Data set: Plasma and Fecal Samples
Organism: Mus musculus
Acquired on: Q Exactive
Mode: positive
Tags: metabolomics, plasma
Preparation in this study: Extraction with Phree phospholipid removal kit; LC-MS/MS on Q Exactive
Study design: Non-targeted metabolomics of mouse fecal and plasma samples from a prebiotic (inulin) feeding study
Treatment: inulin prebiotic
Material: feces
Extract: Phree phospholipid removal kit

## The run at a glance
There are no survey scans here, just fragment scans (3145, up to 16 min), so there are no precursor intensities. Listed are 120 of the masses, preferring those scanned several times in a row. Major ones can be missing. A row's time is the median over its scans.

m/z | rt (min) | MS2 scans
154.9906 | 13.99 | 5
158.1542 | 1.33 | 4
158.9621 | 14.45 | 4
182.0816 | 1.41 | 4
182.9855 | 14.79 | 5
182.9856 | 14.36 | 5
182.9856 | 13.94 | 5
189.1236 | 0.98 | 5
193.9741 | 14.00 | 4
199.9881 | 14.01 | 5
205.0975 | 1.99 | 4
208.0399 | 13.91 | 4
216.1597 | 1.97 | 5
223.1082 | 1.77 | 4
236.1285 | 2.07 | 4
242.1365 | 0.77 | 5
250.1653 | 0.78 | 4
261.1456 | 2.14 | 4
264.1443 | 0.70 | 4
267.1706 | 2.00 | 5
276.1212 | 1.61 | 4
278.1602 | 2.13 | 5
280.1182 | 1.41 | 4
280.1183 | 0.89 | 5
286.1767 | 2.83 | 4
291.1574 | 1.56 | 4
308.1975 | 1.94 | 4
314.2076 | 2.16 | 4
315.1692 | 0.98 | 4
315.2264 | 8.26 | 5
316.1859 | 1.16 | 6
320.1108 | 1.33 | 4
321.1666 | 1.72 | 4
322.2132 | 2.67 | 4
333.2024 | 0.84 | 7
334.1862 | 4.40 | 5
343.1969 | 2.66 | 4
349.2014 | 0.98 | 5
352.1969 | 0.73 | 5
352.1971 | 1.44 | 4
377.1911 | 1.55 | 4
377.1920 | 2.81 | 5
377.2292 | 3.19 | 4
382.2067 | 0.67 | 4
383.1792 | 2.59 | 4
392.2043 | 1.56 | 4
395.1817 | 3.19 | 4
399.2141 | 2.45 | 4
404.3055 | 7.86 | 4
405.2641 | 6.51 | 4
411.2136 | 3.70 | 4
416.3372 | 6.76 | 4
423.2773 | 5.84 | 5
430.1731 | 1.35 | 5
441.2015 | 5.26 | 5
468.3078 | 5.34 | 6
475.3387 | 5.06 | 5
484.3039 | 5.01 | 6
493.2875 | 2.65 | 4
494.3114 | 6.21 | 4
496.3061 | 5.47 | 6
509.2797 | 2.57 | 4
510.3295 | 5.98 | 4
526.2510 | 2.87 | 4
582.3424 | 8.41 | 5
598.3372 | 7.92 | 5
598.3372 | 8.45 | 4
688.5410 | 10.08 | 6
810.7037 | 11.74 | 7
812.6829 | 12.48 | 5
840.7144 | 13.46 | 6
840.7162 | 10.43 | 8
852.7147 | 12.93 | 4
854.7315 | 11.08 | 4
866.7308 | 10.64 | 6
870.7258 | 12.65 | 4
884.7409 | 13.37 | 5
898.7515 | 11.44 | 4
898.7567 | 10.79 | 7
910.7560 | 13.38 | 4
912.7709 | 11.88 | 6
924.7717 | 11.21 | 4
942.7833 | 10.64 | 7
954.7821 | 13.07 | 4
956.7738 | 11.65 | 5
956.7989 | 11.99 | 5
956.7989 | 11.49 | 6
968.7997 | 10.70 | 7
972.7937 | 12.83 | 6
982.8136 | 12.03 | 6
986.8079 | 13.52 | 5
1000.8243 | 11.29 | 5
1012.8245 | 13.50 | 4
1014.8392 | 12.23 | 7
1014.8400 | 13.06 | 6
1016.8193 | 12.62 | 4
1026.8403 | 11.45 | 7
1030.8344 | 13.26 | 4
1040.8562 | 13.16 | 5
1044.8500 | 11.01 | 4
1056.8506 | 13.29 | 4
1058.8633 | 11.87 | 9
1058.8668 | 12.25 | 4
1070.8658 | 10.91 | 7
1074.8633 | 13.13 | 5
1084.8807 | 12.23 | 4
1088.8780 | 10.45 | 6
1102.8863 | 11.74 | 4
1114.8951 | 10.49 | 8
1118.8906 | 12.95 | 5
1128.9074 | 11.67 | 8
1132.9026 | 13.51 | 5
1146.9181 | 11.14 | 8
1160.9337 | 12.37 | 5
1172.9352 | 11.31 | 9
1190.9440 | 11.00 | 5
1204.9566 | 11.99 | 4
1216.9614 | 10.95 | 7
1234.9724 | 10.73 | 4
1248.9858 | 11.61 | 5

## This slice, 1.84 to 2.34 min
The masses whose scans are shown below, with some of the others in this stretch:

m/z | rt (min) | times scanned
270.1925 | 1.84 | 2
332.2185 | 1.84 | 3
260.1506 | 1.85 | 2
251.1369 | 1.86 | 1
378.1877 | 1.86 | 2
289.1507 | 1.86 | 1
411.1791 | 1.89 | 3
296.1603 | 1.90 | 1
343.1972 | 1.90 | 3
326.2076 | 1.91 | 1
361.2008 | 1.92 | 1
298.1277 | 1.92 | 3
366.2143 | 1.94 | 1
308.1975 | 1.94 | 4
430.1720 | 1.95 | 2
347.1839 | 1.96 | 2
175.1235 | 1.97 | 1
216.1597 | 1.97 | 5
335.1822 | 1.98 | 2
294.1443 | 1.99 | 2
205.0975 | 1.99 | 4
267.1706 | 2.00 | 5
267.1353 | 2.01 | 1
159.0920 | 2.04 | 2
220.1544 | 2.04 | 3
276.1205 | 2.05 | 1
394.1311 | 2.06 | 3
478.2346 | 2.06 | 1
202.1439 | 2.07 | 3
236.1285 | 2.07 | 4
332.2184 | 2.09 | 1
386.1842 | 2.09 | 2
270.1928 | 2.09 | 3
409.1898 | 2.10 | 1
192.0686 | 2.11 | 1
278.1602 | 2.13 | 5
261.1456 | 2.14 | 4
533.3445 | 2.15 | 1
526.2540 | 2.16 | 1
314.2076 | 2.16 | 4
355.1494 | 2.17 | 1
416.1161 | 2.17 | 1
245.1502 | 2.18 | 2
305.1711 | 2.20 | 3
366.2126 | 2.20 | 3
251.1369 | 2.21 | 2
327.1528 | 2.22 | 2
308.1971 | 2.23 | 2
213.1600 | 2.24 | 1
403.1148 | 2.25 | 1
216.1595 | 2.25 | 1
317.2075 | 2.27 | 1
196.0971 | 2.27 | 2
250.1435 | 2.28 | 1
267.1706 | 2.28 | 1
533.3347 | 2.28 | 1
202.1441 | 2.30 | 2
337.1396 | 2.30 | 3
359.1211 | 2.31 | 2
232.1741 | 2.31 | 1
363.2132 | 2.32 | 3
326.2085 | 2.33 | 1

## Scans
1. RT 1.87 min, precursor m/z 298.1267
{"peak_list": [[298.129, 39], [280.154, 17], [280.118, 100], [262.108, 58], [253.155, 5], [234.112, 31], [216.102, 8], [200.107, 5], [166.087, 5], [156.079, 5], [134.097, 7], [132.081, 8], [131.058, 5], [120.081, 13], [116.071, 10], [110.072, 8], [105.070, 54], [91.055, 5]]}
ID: C14H20NO6+; most likely C14H19NO6 as [M+H]+. No structure assigned. Estimated probability 0.92. Likely class: Carboxylic acids and derivatives.
Annotated peaks:
91.055 C7H7+
105.070 C8H9+
116.071 C5H10NO2+
120.081 C8H10N+
132.081 C9H10N+
134.097 C9H12N+
166.087 C9H12NO2+
200.107 C13H14NO+
216.102 C13H14NO2+
234.112 C13H16NO3+ (CH2O2 + H2O lost)
262.108 C14H16NO4+ (2 H2O lost)
280.118 C14H18NO5+ (H2O lost)
298.129 C14H20NO6+ (precursor)
Ranked candidates for C14H19NO6 [M+H]+:
O=C(O)C(Cc1ccccc1)NCC1(O)OCC(O)C1O 0.24
O=C(O)C(Cc1ccccc1)NCC(=O)C(O)C(O)CO 0.19
none of these 0.57

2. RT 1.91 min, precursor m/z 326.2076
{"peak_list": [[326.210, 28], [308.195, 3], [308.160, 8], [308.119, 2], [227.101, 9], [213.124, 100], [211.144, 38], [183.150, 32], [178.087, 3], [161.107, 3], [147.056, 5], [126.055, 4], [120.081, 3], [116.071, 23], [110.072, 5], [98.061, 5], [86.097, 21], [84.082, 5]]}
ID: [M+H]+ of C16H27N3O4; a weak lead is Ile-Pro-Pro, CCC(C)C(N)C(=O)N1CCCC1C(=O)N1CCCC1C(=O)O or something close to it. Estimated probability 0.51. Likely class: Polypeptides.
Annotated peaks:
84.082 C5H10N+
86.097 C5H12N+
98.061 C5H8NO+
110.072 C5H8N3+
116.071 C5H10NO2+
126.055 C6H8NO2+
147.056 C8H7N2O+
183.150 C10H19N2O+
211.144 C11H19N2O2+
213.124 C10H17N2O3+
326.210 C16H28N3O4+ (precursor)
Ranked candidates for C16H27N3O4 [M+H]+:
Ile-Pro-Pro, CCC(C)C(N)C(=O)N1CCCC1C(=O)N1CCCC1C(=O)O 0.24
Leu-Pro-Pro, CC(C)CC(N)C(=O)N1CCCC1C(=O)N1CCCC1C(=O)O 0.22
none of these 0.54

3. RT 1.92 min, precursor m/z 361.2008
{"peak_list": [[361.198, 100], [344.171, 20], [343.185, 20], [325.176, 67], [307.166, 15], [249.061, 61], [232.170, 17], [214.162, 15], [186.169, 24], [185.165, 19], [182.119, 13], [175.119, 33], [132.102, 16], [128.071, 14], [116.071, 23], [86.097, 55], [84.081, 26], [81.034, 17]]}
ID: Fragments with one fitting formula: 132.102 C6H14NO2+, 128.071 C6H10NO2+, 116.071 C5H10NO2+, 86.097 C5H12N+, 84.081 C5H10N+, 81.034 C5H5O+. Possible markers: 86.097 (leucine or isoleucine immonium), 84.081 (lysine or pipecolate immonium).

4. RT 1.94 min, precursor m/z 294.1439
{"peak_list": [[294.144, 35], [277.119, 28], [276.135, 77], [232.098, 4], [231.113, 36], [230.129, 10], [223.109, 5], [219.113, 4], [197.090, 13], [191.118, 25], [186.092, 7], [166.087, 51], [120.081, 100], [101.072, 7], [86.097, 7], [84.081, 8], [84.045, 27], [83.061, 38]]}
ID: [M+H]+ of C14H19N3O4; a weak lead is Gln-Phe, NC(=O)CCC(N)C(=O)NC(Cc1ccccc1)C(=O)O or something close to it. Estimated probability 0.67. Likely class: Carboxylic acids and derivatives.
Annotated peaks:
83.061 C4H7N2+
84.045 C4H6NO+
84.081 C5H10N+
86.097 C5H12N+
101.072 C4H9N2O+
120.081 C8H10N+
166.087 C9H12NO2+
186.092 C12H12NO+
191.118 C11H15N2O+
219.113 C12H15N2O2+ (C2H5NO2 lost)
223.109 C11H15N2O3+ (C3H5NO lost)
230.129 C13H16N3O+ (CH2O2 + H2O lost)
231.113 C13H15N2O2+ (CH5NO2 lost)
232.098 C13H14NO3+ (CH6N2O lost)
276.135 C14H18N3O3+ (H2O lost)
277.119 C14H17N2O4+ (NH3 lost)
294.144 C14H20N3O4+ (precursor)

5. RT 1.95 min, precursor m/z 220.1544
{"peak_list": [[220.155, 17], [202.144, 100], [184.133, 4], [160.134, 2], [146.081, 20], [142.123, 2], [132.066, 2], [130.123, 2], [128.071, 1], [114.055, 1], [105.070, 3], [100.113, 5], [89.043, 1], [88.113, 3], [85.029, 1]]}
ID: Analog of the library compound (CCCC(C)NC(C=O)C(O)C(O)C(O)CO); mass difference -30.0106, -CH2O. That gives C10H21NO4 ([M+H]+). The scaffold is a hypothesis.
Annotated peaks:
85.029 C4H5O2+
100.113 C6H14N+
114.055 C5H8NO2+
130.123 C7H16NO+ (C3H6O3 lost)
132.066 C5H10NO3+ (C5H12O lost)
142.123 C8H16NO+ (C2H6O3 lost)
184.133 C10H18NO2+ (2 H2O lost)
202.144 C10H20NO3+ (H2O lost)
220.155 C10H22NO4+ (precursor)

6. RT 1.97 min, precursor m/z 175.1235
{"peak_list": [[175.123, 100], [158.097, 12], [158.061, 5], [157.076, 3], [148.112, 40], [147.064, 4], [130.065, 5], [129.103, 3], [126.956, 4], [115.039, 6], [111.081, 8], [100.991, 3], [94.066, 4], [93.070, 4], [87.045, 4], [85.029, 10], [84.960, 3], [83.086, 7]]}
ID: Ion formula probably C11H15N2+. Estimated probability 0.70.
Annotated peaks:
83.086 C6H11+ (C5H4N2 lost)
93.070 C7H9+ (C4H6N2 lost)
94.066 C6H8N+ (C5H7N lost)
130.065 C9H8N+ (C2H7N lost)
148.112 C10H14N+ (HCN lost)
158.097 C11H12N+ (NH3 lost)
175.123 C11H15N2+ (precursor)

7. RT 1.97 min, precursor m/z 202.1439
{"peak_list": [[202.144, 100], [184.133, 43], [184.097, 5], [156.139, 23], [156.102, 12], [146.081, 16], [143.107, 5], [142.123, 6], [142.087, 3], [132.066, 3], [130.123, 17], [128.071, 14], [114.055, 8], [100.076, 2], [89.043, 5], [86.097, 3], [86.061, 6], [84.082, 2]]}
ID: Ion formula C10H20NO3+; adduct and structure open. Estimated probability 0.99.
Annotated peaks:
84.082 C5H10N+
86.061 C4H8NO+
86.097 C5H12N+
100.076 C5H10NO+
114.055 C5H8NO2+ (C5H12O lost)
128.071 C6H10NO2+ (C4H10O lost)
130.123 C7H16NO+ (C3H4O2 lost)
132.066 C5H10NO3+ (C5H10 lost)
142.087 C7H12NO2+ (C3H8O lost)
142.123 C8H16NO+ (C2H4O2 lost)
143.107 C8H15O2+ (C2H5NO lost)
146.081 C6H12NO3+ (C4H8 lost)
156.102 C8H14NO2+ (C2H6O lost)
156.139 C9H18NO+ (CH2O2 lost)
184.133 C10H18NO2+ (H2O lost)
202.144 C10H20NO3+ (precursor)

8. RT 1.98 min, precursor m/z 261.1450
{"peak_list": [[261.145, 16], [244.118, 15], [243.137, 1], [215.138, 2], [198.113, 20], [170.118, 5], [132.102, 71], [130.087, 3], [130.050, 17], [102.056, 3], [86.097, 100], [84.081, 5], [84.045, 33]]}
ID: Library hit: gamma-Glutamylleucine; C11H20N2O5; [M+H]+; CC(C)CC(NC(=O)CCC(N)C(=O)O)C(=O)O. No standard was run, so an isomer is possible. Belongs to Organic acids and derivatives > Carboxylic acids and derivatives.
Annotated peaks:
84.045 C4H6NO+
86.097 C5H12N+
102.056 C4H8NO2+
130.050 C5H8NO3+
132.102 C6H14NO2+
170.118 C9H16NO2+ (C2H5NO3 lost)
198.113 C10H16NO3+ (CH5NO2 lost)
244.118 C11H18NO5+ (NH3 lost)
261.145 C11H21N2O5+ (precursor)

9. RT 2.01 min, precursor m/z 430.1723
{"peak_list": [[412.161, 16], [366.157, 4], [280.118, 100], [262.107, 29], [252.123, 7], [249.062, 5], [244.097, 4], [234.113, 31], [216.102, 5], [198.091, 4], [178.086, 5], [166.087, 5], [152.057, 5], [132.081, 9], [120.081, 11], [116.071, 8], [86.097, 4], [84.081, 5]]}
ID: C19H28NO10+; most likely C19H27NO10 as [M+H]+. No structure assigned. Estimated probability 0.94.
Annotated peaks:
84.081 C5H10N+
86.097 C5H12N+
116.071 C5H10NO2+
120.081 C8H10N+
132.081 C9H10N+
166.087 C9H12NO2+
178.086 C10H12NO2+
198.091 C13H12NO+
216.102 C13H14NO2+
234.113 C13H16NO3+
249.062 C9H13O8+
252.123 C13H18NO4+
262.107 C14H16NO4+
280.118 C14H18NO5+
366.157 C18H24NO7+ (CH2O2 + H2O lost)
412.161 C19H26NO9+ (H2O lost)

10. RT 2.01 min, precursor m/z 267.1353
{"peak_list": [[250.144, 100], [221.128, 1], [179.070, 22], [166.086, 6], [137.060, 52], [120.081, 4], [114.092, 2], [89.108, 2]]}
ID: Ion formula probably C13H19N2O4+.

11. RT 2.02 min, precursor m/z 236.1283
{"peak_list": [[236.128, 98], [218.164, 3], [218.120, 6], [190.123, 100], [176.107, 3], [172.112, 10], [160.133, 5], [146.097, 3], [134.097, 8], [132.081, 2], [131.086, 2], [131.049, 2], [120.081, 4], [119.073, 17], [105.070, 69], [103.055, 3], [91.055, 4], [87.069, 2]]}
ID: Level 3: related to the [M+H]+ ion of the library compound, CC(O)C(NCCc1ccccc1)C(=O)O, with +C (+12.0000 Da). Ion C13H18NO3+, neutral C13H17NO3. Treat the relationship as a lead only.
Annotated peaks:
91.055 C7H7+
105.070 C8H9+
119.073 C8H9N+•
146.097 C10H12N+ (C3H6O3 lost)
172.112 C12H14N+ (CH2O2 + H2O lost)
176.107 C11H14NO+ (C2H4O2 lost)
190.123 C12H16NO+ (CH2O2 lost)
236.128 C13H18NO3+ (precursor)

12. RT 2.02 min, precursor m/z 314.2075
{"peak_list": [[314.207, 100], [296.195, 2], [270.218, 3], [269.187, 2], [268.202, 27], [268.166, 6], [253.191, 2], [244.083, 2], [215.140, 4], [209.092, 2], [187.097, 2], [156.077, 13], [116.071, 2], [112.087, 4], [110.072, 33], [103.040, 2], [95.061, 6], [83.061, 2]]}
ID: Level 3: related to the [M+H]+ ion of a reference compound, CCCCCCCCC(=O)NC(Cc1c[nH]cn1)C(=O)O, with +H2O (+18.0106 Da). Ion formula C15H28N3O4+. Treat the relationship as a lead only.
Annotated peaks:
83.061 C4H7N2+
95.061 C5H7N2+
110.072 C5H8N3+
112.087 C5H10N3+
116.071 C5H10NO2+
156.077 C6H10N3O2+
253.191 C14H25N2O2+ (CH3NO2 lost)
268.202 C14H26N3O2+ (CH2O2 lost)
269.187 C14H25N2O3+ (CH3NO lost)
270.218 C14H28N3O2+ (CO2 lost)
314.207 C15H28N3O4+ (precursor)

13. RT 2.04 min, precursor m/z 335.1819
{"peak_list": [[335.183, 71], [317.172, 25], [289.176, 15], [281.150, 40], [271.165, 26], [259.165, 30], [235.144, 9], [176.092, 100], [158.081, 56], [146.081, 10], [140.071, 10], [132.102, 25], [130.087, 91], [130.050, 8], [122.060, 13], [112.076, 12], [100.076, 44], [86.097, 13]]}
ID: C14H27N2O7+; most likely C14H26N2O7 as [M+H]+. No structure assigned. Estimated probability 0.98. Likely class: Carboxylic acids and derivatives.
Annotated peaks:
86.097 C5H12N+
100.076 C5H10NO+
112.076 C6H10NO+
122.060 C7H8NO+
130.050 C5H8NO3+
130.087 C6H12NO2+
132.102 C6H14NO2+
140.071 C7H10NO2+
146.081 C6H12NO3+
158.081 C7H12NO3+
176.092 C7H14NO4+
235.144 C13H19N2O2+
259.165 C12H23N2O4+ (C2H4O3 lost)
271.165 C13H23N2O4+ (CH2O2 + H2O lost)
281.150 C14H21N2O4+ (3 H2O lost)
289.176 C13H25N2O5+ (CH2O2 lost)
317.172 C14H25N2O6+ (H2O lost)
335.183 C14H27N2O7+ (precursor)

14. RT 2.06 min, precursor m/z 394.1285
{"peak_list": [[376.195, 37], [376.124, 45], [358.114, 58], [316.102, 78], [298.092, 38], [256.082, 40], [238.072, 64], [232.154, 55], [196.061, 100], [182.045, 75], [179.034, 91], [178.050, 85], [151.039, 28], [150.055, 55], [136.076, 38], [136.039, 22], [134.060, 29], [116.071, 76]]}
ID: Ranked ion formulas (unconfirmed): C14H24N3O8S+, score 0.66. Top candidate: [M+H]+ of C14H23N3O8S. Assuming C14H24N3O8S+: fragments: 316.102 C13H18NO8+, 298.092 C13H16NO7+, 256.082 C11H14NO6+, 238.072 C11H12NO5+, 232.154 C11H22NO4+, 196.061 C9H10NO4+, 182.045 C8H8NO4+, 179.034 C9H7O4+, 178.050 C9H8NO3+, 151.039 C8H7O3+, 150.055 C8H8NO2+, 136.076 C8H10NO+, 136.039 C7H6NO2+, 134.060 C8H8NO+, 116.071 C5H10NO2+.

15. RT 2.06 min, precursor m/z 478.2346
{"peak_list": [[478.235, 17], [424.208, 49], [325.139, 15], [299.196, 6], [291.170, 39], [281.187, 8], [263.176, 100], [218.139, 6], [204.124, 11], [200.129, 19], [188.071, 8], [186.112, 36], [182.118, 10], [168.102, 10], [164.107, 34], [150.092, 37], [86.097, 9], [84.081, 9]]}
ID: Fragments with one fitting formula: 86.097 C5H12N+, 84.081 C5H10N+.

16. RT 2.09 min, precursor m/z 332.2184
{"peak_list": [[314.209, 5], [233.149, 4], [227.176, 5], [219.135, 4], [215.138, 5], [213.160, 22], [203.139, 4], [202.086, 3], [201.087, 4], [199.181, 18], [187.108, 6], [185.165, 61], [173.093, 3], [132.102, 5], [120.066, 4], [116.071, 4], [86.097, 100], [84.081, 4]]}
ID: [M+H]+ of C15H29N3O5; a weak lead is Leu-Val-Thr, CC(C)CC(N)C(=O)NC(C(=O)NC(C(=O)O)C(C)O)C(C)C or something close to it. Estimated probability 0.50. Likely class: Polypeptides.
Annotated peaks:
84.081 C5H10N+
86.097 C5H12N+
132.102 C6H14NO2+
185.165 C10H21N2O+
187.108 C8H15N2O3+
199.181 C11H23N2O+
213.160 C11H21N2O2+
219.135 C9H19N2O4+
227.176 C12H23N2O2+
233.149 C10H21N2O4+ (C5H9NO lost)
314.209 C15H28N3O4+ (H2O lost)
Ranked candidates for C15H29N3O5 [M+H]+:
Leu-Val-Thr, CC(C)CC(N)C(=O)NC(C(=O)NC(C(=O)O)C(C)O)C(C)C 0.09
Val-Leu-Thr, CC(C)CC(NC(=O)C(N)C(C)C)C(=O)NC(C(=O)O)C(C)O 0.05
Ile-Val-Thr, CCC(C)C(N)C(=O)NC(C(=O)NC(C(=O)O)C(C)O)C(C)C 0.04
none of these 0.82

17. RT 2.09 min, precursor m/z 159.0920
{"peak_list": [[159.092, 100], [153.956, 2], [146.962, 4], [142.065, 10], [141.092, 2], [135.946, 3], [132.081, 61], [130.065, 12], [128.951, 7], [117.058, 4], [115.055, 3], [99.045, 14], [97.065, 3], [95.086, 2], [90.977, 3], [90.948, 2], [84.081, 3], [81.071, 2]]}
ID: Ion formula C10H11N2+; adduct and structure open. Estimated probability 1.00.
Annotated peaks:
115.055 C9H7+ (CH4N2 lost)
130.065 C9H8N+ (CH3N lost)
132.081 C9H10N+ (HCN lost)
142.065 C10H8N+ (NH3 lost)
159.092 C10H11N2+ (precursor)

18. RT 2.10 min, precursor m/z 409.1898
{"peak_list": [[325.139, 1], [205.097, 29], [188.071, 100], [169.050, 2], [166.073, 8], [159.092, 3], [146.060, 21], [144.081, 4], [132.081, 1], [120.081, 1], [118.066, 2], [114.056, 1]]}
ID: Ion formula C22H25N4O4+; adduct and structure open. Estimated probability 0.99. Likely class: Indoles and derivatives.
Annotated peaks:
146.060 C9H8NO+
188.071 C11H10NO2+
205.097 C11H13N2O2+

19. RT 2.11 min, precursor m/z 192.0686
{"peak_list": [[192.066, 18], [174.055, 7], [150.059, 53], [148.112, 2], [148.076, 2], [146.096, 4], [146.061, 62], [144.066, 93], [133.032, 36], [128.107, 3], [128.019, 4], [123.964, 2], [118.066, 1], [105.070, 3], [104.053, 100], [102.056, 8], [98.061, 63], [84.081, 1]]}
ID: Neutral formula C7H13NO3S ([M+H]+); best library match N-acetyl-dl-methionine, SMILES CSCCC(NC(C)=O)C(=O)O. Alternative with the same formula: CCCC(=O)NC(CS)C(=O)O. Belongs to Carboxylic acids and derivatives.
Annotated peaks:
98.061 C5H8NO+ (C2H6O2S lost)
102.056 C4H8NO2+ (C3H6OS lost)
104.053 C4H10NS+ (C3H4O3 lost)
133.032 C5H9O2S+ (C2H5NO lost)
144.066 C6H10NO3+ (CH4S lost)
150.059 C5H12NO2S+ (C2H2O lost)

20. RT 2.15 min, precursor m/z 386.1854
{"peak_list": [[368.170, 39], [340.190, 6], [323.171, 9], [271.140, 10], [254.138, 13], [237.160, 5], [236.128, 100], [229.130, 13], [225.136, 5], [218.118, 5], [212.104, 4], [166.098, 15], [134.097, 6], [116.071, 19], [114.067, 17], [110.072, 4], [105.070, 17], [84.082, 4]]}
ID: Fragments with one fitting formula: 166.098 C8H12N3O+, 134.097 C9H12N+, 116.071 C5H10NO2+, 105.070 C8H9+.

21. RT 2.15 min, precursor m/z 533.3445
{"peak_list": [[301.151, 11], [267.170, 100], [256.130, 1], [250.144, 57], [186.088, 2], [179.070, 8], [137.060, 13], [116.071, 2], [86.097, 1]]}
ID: Ranked ion formulas (unconfirmed): C26H49N2O9+, score 0.42.

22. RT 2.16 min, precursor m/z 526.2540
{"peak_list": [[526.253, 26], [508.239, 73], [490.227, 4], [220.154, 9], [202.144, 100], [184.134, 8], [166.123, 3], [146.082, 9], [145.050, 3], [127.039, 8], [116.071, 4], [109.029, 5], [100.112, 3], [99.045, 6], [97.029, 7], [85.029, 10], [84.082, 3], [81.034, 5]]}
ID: Fragments with one fitting formula: 146.082 C6H12NO3+, 99.045 C5H7O2+, 97.029 C5H5O2+, 85.029 C4H5O2+, 81.034 C5H5O+.

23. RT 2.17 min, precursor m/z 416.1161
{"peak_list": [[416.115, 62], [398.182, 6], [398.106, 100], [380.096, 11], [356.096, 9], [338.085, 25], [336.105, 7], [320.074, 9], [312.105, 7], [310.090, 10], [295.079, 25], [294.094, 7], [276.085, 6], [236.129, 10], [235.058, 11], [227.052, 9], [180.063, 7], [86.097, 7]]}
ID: C15H23NNaO11+; most likely C15H23NO11 as [M+Na]+. No structure assigned. Estimated probability 0.98.
Annotated peaks:
86.097 C5H12N+
180.063 C7H11NNaO3+
227.052 C8H12NaO6+
235.058 C10H12NaO5+
236.129 C13H18NO3+
276.085 C12H15NNaO5+
295.079 C12H16NaO7+
310.090 C12H17NNaO7+
312.105 C12H19NNaO7+
336.105 C14H19NNaO7+ (CH4O4 lost)
338.085 C13H17NNaO8+ (C2H6O3 lost)
356.096 C13H19NNaO9+ (C2H4O2 lost)
398.106 C15H21NNaO10+ (H2O lost)
416.115 C15H23NNaO11+ (precursor)
Ranked candidates for C15H23NO11 [M+Na]+:
CC(=O)NC1C(O)CC(O)(C(=O)O)OC1C(OC(C)=O)C(O)COC(C)=O 0.17
CC(=O)NC1C(O)CC(O)(C(=O)O)OC1C(O)C(COC(C)=O)OC(C)=O 0.07
CC(=O)NC(C(O)CC(=O)C(=O)O)C(O)C(OC(C)=O)C(O)COC(C)=O 0.05
CC(=O)NC1C(C(O)C(O)CO)OC(O)(C(=O)O)C(C(C)=O)(C(C)=O)C1O 0.03
none of these 0.68

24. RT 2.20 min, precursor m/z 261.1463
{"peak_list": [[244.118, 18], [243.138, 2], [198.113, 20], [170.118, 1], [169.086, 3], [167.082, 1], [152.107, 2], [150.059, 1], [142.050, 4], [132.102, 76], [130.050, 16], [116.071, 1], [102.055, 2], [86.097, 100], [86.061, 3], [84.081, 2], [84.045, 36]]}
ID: [M+H]+ of C11H20N2O5; a weak lead is gamma-Glutamylleucine, CC(C)CC(NC(=O)CCC(N)C(=O)O)C(=O)O or something close to it. Estimated probability 0.67.
Annotated peaks:
84.045 C4H6NO+
86.097 C5H12N+
130.050 C5H8NO3+
132.102 C6H14NO2+
198.113 C10H16NO3+ (CH5NO2 lost)
244.118 C11H18NO5+ (NH3 lost)
Ranked candidates for C11H20N2O5 [M+H]+:
gamma-Glutamylleucine, CC(C)CC(NC(=O)CCC(N)C(=O)O)C(=O)O 0.39
gamma-Glu-Ile, CCC(C)C(NC(=O)CCC(N)C(=O)O)C(=O)O 0.11
2-[[(4S)-4-amino-4-carboxybutanoyl]amino]hexanoic acid, CCCCC(NC(=O)CCC(N)C(=O)O)C(=O)O 0.03
none of these 0.47

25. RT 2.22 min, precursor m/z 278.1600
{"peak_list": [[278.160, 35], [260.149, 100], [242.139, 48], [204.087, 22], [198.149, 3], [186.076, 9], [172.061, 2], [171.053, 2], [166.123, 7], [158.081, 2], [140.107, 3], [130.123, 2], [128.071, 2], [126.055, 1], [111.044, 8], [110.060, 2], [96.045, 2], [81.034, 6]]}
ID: Ion formula probably C12H24NO6+. Estimated probability 0.83.
Annotated peaks:
81.034 C5H5O+
111.044 C6H7O2+
166.123 C10H16NO+
204.087 C8H14NO5+ (C4H10O lost)
242.139 C12H20NO4+ (2 H2O lost)
260.149 C12H22NO5+ (H2O lost)
278.160 C12H24NO6+ (precursor)

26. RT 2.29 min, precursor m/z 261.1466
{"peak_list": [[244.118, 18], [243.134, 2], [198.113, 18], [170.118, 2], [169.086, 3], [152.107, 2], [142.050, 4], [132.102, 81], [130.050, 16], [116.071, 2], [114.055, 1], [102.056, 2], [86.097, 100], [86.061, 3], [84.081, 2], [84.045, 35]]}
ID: [M+H]+ of C11H20N2O5; a weak lead is gamma-Glutamylleucine, CC(C)CC(NC(=O)CCC(N)C(=O)O)C(=O)O or something close to it. Estimated probability 0.67.
Annotated peaks:
84.045 C4H6NO+
86.097 C5H12N+
130.050 C5H8NO3+
132.102 C6H14NO2+
142.050 C6H8NO3+
198.113 C10H16NO3+ (CH5NO2 lost)
244.118 C11H18NO5+ (NH3 lost)
Ranked candidates for C11H20N2O5 [M+H]+:
gamma-Glutamylleucine, CC(C)CC(NC(=O)CCC(N)C(=O)O)C(=O)O 0.38
gamma-Glu-Ile, CCC(C)C(NC(=O)CCC(N)C(=O)O)C(=O)O 0.11
2-[[(4S)-4-amino-4-carboxybutanoyl]amino]hexanoic acid, CCCCC(NC(=O)CCC(N)C(=O)O)C(=O)O 0.03
none of these 0.48

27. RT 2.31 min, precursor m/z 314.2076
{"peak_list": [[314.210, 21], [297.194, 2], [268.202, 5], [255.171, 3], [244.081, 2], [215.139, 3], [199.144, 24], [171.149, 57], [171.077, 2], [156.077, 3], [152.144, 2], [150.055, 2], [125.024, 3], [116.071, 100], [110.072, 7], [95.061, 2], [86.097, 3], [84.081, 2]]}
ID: [M+H]+ of C15H27N3O4; a weak lead is Val-Val-Pro, CC(C)C(N)C(=O)NC(C(=O)N1CCCC1C(=O)O)C(C)C or something close to it. Estimated probability 0.68. Likely class: Carboxylic acids and derivatives.
Annotated peaks:
110.072 C5H8N3+
116.071 C5H10NO2+
171.149 C9H19N2O+
199.144 C10H19N2O2+
268.202 C14H26N3O2+ (CH2O2 lost)
314.210 C15H28N3O4+ (precursor)

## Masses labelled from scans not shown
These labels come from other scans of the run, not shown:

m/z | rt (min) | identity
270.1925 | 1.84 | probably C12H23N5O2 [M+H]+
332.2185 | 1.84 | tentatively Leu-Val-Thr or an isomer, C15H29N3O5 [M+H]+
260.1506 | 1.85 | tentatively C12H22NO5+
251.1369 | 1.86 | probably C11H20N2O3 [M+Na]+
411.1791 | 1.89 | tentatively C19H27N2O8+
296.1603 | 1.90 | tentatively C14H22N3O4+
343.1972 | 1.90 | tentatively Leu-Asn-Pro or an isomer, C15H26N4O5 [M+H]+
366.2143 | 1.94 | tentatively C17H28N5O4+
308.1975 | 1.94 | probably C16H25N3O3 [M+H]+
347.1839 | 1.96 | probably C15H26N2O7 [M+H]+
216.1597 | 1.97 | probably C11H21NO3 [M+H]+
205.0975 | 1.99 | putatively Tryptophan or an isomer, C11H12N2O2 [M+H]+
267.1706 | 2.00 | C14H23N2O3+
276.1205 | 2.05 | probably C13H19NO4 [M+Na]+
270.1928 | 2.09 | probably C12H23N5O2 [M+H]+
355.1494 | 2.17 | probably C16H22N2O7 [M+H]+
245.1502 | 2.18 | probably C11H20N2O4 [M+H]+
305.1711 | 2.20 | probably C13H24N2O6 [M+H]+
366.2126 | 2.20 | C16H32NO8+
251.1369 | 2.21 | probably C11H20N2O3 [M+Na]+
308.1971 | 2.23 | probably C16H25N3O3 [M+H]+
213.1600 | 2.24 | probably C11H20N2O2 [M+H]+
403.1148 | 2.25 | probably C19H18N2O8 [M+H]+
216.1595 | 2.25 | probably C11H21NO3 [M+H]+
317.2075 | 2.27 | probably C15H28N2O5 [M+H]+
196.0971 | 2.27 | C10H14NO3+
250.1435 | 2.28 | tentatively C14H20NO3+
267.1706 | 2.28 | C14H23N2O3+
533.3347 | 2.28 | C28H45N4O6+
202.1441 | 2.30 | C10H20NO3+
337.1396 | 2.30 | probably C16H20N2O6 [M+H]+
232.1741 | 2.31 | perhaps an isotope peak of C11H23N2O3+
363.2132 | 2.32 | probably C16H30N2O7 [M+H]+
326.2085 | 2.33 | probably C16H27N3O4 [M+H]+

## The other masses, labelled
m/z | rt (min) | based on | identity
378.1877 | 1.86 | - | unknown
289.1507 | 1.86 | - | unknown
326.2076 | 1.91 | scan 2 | tentatively Ile-Pro-Pro or an isomer, C16H27N3O4 [M+H]+
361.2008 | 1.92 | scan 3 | unknown
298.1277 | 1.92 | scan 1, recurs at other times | probably C14H19NO6 [M+H]+ (perhaps background, or a peak's tail)
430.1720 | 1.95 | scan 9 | probably C19H27NO10 [M+H]+
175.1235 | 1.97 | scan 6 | tentatively C11H15N2+
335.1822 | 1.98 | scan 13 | probably C14H26N2O7 [M+H]+
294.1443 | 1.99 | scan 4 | tentatively Gln-Phe or an isomer, C14H19N3O4 [M+H]+
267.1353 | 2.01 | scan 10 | tentatively C13H19N2O4+
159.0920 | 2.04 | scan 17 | C10H11N2+
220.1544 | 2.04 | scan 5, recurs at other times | probably C10H21NO4 [M+H]+ (perhaps background, or a peak's tail)
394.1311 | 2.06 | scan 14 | unknown
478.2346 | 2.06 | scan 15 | unknown
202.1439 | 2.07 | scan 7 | C10H20NO3+
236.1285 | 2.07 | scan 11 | probably C13H17NO3 [M+H]+
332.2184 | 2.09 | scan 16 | tentatively Leu-Val-Thr or an isomer, C15H29N3O5 [M+H]+
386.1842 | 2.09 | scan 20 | unknown
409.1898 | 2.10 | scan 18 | C22H25N4O4+
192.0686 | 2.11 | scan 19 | putatively N-acetyl-dl-methionine or an isomer, C7H13NO3S [M+H]+
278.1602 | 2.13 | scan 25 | tentatively C12H24NO6+
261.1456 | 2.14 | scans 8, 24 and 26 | putatively gamma-Glutamylleucine or an isomer, C11H20N2O5 [M+H]+
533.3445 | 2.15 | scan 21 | unknown
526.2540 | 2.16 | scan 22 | unknown
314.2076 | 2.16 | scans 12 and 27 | tentatively Val-Val-Pro or an isomer, C15H27N3O4 [M+H]+
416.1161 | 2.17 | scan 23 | probably C15H23NO11 [M+Na]+
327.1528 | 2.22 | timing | probably [M+Na]+ of the molecule that gives 305.1711 (C13H24N2O6)
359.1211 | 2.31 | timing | probably [M+Na]+ of the molecule that gives 337.1396 (C16H20N2O6)

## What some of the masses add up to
- At 2.20 min, 2 masses probably come from one molecule, C13H24N2O6: 305.1711 [M+H]+ and 327.1528 [M+Na]+.
- At 2.30 min, 2 masses probably come from one molecule, C16H20N2O6: 337.1396 [M+H]+ and 359.1211 [M+Na]+.